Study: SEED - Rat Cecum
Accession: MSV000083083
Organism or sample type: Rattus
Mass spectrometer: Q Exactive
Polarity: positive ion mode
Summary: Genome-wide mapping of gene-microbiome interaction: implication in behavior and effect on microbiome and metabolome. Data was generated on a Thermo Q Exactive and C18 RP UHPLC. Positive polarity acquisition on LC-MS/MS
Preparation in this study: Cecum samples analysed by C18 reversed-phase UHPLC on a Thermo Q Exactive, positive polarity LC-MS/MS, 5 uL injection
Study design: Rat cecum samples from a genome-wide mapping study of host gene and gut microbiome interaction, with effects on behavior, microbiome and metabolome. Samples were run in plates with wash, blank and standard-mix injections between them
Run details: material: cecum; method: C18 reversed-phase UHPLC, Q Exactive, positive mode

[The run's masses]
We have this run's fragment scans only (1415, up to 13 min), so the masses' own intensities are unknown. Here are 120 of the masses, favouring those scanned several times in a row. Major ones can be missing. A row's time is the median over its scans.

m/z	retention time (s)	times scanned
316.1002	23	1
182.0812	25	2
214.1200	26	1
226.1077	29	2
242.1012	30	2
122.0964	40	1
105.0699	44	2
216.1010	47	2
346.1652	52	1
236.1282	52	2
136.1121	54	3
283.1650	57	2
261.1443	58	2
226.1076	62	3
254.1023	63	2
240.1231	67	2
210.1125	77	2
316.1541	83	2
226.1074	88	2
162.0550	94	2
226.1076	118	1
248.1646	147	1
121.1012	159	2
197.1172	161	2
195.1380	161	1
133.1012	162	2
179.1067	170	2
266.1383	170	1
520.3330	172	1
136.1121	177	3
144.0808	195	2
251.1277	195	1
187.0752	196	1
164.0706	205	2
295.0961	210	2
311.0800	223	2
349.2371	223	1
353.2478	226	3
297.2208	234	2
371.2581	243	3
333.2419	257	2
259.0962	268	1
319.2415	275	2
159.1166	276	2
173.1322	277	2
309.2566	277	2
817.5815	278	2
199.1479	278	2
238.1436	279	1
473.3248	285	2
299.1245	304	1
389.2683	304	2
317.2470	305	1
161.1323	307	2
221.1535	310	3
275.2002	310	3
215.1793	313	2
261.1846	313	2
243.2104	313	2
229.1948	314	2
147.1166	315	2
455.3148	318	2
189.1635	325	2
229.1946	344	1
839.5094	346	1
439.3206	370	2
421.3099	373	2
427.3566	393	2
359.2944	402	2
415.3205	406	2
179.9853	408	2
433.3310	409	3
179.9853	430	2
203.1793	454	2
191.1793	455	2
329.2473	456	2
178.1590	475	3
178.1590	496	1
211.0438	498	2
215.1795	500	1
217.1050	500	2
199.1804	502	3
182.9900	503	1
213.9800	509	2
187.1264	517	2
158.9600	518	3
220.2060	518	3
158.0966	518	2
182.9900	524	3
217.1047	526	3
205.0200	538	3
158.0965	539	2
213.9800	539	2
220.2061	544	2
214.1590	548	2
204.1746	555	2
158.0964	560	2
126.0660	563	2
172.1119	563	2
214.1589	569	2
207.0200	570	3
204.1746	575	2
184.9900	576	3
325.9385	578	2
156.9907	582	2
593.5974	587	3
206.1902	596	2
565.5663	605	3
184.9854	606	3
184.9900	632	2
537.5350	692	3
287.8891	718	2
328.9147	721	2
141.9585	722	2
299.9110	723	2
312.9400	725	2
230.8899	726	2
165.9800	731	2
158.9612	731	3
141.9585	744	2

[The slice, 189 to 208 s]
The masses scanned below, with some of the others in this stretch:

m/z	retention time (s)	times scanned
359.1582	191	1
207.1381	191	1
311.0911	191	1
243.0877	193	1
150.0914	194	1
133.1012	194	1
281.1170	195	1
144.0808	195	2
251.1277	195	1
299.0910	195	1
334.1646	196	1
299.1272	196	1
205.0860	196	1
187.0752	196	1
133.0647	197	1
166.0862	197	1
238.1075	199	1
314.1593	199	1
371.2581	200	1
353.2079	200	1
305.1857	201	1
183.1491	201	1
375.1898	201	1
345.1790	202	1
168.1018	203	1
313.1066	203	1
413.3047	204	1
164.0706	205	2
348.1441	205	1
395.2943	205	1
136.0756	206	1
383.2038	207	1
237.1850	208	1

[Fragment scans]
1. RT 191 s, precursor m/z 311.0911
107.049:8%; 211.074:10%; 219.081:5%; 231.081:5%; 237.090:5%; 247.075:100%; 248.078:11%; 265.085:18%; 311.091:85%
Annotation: C18H15O5+; most likely C18H14O5 as [M+H]+. No structure assigned.
Annotated peaks:
311.091 C18H15O5+ (precursor)
265.085 C17H13O3+
247.075 C17H11O2+
237.090 C16H13O2+
231.081 C17H11O+
219.081 C16H11O+
107.049 C7H7O+

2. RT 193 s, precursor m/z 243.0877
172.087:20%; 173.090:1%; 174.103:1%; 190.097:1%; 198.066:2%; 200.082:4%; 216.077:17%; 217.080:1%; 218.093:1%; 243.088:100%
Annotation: [M+H]+, C12H10N4O2, Cc1cc2nc3[nH]c(=O)[nH]c(=O)c3nc2cc1C, lumichrome [level 2].
Annotated peaks:
243.088 C12H11N4O2+ (precursor)
216.077 C11H10N3O2+
200.082 C11H10N3O+
198.066 C11H8N3O+
172.087 C10H10N3+

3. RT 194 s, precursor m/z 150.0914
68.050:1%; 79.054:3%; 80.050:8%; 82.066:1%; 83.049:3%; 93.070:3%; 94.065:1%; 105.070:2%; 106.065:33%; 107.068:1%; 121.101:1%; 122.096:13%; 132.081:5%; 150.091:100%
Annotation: Composition C9H12NO+; not identified further.
Annotated peaks:
150.091 C9H12NO+ (precursor)
132.081 C9H10N+
122.096 C8H12N+
106.065 C7H8N+
105.070 C8H9+
93.070 C7H9+
83.049 C5H7O+
80.050 C5H6N+
79.054 C6H7+

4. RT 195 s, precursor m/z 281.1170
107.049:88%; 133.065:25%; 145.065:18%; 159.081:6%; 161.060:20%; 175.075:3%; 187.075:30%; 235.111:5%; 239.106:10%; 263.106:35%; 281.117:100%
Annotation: Composition C18H17O3+; not identified further.
Annotated peaks:
281.117 C18H17O3+ (precursor)
263.106 C18H15O2+
239.106 C16H15O2+
235.111 C17H15O+
187.075 C12H11O2+
161.060 C10H9O2+
159.081 C11H11O+
145.065 C10H9O+
133.065 C9H9O+
107.049 C7H7O+

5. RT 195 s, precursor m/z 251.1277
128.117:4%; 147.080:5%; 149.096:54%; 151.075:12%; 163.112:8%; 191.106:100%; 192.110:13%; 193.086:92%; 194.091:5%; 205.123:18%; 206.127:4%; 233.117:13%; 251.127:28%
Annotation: C14H19O4+; most likely C14H18O4 as [M+H]+. No structure assigned.
Annotated peaks:
251.127 C14H19O4+ (precursor)
233.117 C14H17O3+
205.123 C13H17O2+
193.086 C11H13O3+
191.106 C12H15O2+
163.112 C11H15O+
151.075 C9H11O2+
149.096 C10H13O+
147.080 C10H11O+

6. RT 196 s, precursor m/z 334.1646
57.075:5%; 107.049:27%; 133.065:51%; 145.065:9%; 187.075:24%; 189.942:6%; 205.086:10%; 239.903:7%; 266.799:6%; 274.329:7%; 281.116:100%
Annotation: C18H24NO5+; most likely C18H20O5 as [M+NH4]+. No structure assigned.
Annotated peaks:
281.116 C18H17O3+
205.086 C12H13O3+
187.075 C12H11O2+
145.065 C10H9O+
133.065 C9H9O+
107.049 C7H7O+

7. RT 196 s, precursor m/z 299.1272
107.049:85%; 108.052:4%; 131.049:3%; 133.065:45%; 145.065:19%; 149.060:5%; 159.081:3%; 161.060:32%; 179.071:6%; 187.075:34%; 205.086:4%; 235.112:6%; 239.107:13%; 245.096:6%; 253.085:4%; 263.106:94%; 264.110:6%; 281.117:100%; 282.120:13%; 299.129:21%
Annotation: Neutral formula C18H18O4 ([M+H]+); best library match Enterolactone, SMILES O=C1OCC(Cc2cccc(O)c2)C1Cc1cccc(O)c1.
Annotated peaks:
299.129 C18H19O4+ (precursor)
281.117 C18H17O3+
263.106 C18H15O2+
239.107 C16H15O2+
235.112 C17H15O+
205.086 C12H13O3+
187.075 C12H11O2+
179.071 C10H11O3+
161.060 C10H9O2+
159.081 C11H11O+
149.060 C9H9O2+
145.065 C10H9O+
133.065 C9H9O+
107.049 C7H7O+ (*Cc1cccc(O)c1)

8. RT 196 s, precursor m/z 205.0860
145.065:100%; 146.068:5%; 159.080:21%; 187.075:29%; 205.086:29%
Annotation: Composition C12H13O3+; not identified further.
Annotated peaks:
205.086 C12H13O3+ (precursor)
187.075 C12H11O2+
159.080 C11H11O+
145.065 C10H9O+

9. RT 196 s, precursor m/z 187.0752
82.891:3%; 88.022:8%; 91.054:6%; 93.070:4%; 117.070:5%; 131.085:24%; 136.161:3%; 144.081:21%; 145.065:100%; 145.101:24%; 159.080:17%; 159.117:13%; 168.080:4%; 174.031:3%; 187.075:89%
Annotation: Composition C12H11O2+; not identified further.
Annotated peaks:
187.075 C12H11O2+ (precursor)
159.080 C11H11O+
145.065 C10H9O+
131.085 C10H11+
117.070 C9H9+
91.054 C7H7+

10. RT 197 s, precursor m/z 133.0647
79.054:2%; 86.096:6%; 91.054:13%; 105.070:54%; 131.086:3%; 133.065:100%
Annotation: [M+H]+, C9H8O, c1cccc(C=CC=O)c1, cinnamaldehyde [level 2].
Annotated peaks:
133.065 C9H9O+ (precursor)
105.070 C8H9+
91.054 C7H7+
79.054 C6H7+

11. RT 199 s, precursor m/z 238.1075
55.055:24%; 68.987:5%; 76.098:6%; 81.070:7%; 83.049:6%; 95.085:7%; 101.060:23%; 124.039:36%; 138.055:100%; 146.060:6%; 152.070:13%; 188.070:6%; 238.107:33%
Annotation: Composition C12H16NO4+; not identified further.
Annotated peaks:
238.107 C12H16NO4+ (precursor)
188.070 C11H10NO2+
152.070 C8H10NO2+
146.060 C9H8NO+
138.055 C7H8NO2+
124.039 C6H6NO2+
101.060 C5H9O2+
95.085 C7H11+
83.049 C5H7O+
81.070 C6H9+
55.055 C4H7+

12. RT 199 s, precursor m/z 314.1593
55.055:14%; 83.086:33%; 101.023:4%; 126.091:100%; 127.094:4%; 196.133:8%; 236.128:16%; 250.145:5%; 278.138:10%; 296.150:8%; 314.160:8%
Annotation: Composition C15H24NO6+; not identified further. Likely class: Carboxylic acids and derivatives.
Annotated peaks:
314.160 C15H24NO6+ (precursor)
296.150 C15H22NO5+
278.138 C15H20NO4+
236.128 C13H18NO3+
196.133 C11H18NO2+
126.091 C7H12NO+
83.086 C6H11+
55.055 C4H7+

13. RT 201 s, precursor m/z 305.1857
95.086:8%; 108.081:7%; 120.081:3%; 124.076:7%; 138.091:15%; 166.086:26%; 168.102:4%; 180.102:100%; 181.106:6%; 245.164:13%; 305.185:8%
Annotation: Composition C17H25N2O3+; not identified further.
Annotated peaks:
305.185 C17H25N2O3+ (precursor)
245.164 C15H21N2O+
180.102 C10H14NO2+
168.102 C9H14NO2+
166.086 C9H12NO2+
138.091 C8H12NO+
124.076 C7H10NO+
108.081 C7H10N+
95.086 C7H11+

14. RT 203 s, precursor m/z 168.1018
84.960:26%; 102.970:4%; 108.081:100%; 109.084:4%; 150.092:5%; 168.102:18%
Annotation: C9H14NO2+; most likely C9H13NO2 as [M+H]+. No structure assigned.
Annotated peaks:
168.102 C9H14NO2+ (precursor)
150.092 C9H12NO+
108.081 C7H10N+

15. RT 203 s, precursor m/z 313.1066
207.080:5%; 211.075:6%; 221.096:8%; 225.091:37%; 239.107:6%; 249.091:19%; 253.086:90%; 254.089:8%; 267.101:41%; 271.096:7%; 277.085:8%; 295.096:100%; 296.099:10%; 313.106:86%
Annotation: C18H17O5+; most likely C18H16O5 as [M+H]+. No structure assigned.
Annotated peaks:
313.106 C18H17O5+ (precursor)
295.096 C18H15O4+
277.085 C18H13O3+
271.096 C16H15O4+
267.101 C17H15O3+
253.086 C16H13O3+
249.091 C17H13O2+
239.107 C16H15O2+
225.091 C15H13O2+
221.096 C16H13O+
211.075 C14H11O2+
207.080 C15H11O+

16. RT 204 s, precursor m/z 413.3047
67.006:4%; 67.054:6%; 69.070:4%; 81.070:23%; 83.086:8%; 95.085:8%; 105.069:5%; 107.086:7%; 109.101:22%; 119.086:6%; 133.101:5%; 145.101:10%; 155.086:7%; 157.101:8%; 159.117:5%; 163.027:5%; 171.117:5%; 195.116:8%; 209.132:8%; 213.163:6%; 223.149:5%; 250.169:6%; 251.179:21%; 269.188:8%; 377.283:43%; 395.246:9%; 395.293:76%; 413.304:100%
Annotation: Composition C27H41O3+; not identified further. Likely class: Steroids and steroid derivatives.
Annotated peaks:
413.304 C27H41O3+ (precursor)
395.293 C27H39O2+
377.283 C27H37O+
251.179 C19H23+
209.132 C16H17+
195.116 C15H15+
171.117 C13H15+
159.117 C12H15+
157.101 C12H13+
155.086 C12H11+
145.101 C11H13+
133.101 C10H13+
119.086 C9H11+
109.101 C8H13+
107.086 C8H11+
105.069 C8H9+
95.085 C7H11+
83.086 C6H11+
81.070 C6H9+
69.070 C5H9+
67.054 C5H7+

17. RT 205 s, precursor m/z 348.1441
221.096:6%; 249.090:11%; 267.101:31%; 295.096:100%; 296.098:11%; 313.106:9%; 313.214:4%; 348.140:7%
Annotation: C18H22NO6+; most likely C18H18O6 as [M+NH4]+. No structure assigned.
Annotated peaks:
313.106 C18H17O5+
295.096 C18H15O4+
267.101 C17H15O3+
249.090 C17H13O2+
221.096 C16H13O+

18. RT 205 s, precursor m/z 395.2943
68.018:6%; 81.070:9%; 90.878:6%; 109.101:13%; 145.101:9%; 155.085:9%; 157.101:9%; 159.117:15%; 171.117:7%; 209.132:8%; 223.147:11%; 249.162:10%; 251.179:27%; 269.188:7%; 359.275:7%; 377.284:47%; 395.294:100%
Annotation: Composition C27H39O2+; not identified further.
Annotated peaks:
395.294 C27H39O2+ (precursor)
377.284 C27H37O+
251.179 C19H23+
223.147 C17H19+
209.132 C16H17+
171.117 C13H15+
159.117 C12H15+
157.101 C12H13+
155.085 C12H11+
145.101 C11H13+
109.101 C8H13+
81.070 C6H9+

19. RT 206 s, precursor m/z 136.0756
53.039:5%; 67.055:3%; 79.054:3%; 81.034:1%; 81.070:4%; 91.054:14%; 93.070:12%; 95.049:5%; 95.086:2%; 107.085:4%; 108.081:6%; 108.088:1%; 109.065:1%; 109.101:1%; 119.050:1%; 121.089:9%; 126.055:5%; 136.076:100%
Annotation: Composition C8H10NO+; not identified further.
Annotated peaks:
136.076 C8H10NO+ (precursor)
119.050 C8H7O+
109.065 C7H9O+
108.081 C7H10N+
95.049 C6H7O+
93.070 C7H9+
91.054 C7H7+
81.070 C6H9+
81.034 C5H5O+
79.054 C6H7+
67.055 C5H7+
53.039 C4H5+

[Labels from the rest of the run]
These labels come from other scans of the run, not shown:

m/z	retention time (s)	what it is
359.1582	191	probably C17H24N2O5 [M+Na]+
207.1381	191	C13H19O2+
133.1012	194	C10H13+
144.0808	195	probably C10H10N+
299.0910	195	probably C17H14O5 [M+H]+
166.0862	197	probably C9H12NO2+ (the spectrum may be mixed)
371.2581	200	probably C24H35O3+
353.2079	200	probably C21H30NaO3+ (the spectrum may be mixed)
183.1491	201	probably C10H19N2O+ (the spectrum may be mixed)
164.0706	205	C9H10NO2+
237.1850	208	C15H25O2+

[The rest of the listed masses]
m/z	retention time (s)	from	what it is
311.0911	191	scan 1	probably C18H14O5 [M+H]+
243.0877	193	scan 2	putatively lumichrome, C12H10N4O2 [M+H]+
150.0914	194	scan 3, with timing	probably [M+NH4]+ of the molecule that gives 133.0647 (putatively cinnamaldehyde)
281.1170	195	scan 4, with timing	probably [M+H-H2O]+ of the molecule that gives 299.1272 (putatively Enterolactone)
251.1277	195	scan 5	probably C14H18O4 [M+H]+
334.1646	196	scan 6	probably C18H20O5 [M+NH4]+
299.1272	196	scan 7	putatively Enterolactone, C18H18O4 [M+H]+
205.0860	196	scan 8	C12H13O3+
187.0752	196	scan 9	C12H11O2+
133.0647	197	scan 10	putatively cinnamaldehyde, C9H8O [M+H]+
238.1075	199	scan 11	C12H16NO4+
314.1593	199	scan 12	C15H24NO6+
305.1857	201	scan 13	C17H25N2O3+
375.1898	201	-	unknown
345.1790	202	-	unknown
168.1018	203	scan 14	probably C9H13NO2 [M+H]+
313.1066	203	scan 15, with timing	probably [M+H-H2O]+ of the molecule that gives 348.1441 (C18H18O6)
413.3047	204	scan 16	C27H41O3+
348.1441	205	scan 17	probably C18H18O6 [M+NH4]+
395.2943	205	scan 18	C27H39O2+
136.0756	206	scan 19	C8H10NO+
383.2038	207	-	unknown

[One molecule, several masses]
- At 196 s, 2 masses probably come from one molecule, putatively Enterolactone (C18H18O4): 299.1272 [M+H]+ and 281.1170 [M+H-H2O]+.
- At 197 s, 2 masses probably come from one molecule, putatively cinnamaldehyde (C9H8O): 133.0647 [M+H]+ and 150.0914 [M+NH4]+.
- At 205 s, 2 masses probably come from one molecule, C18H18O6: 348.1441 [M+NH4]+ and 313.1066 [M+H-H2O]+.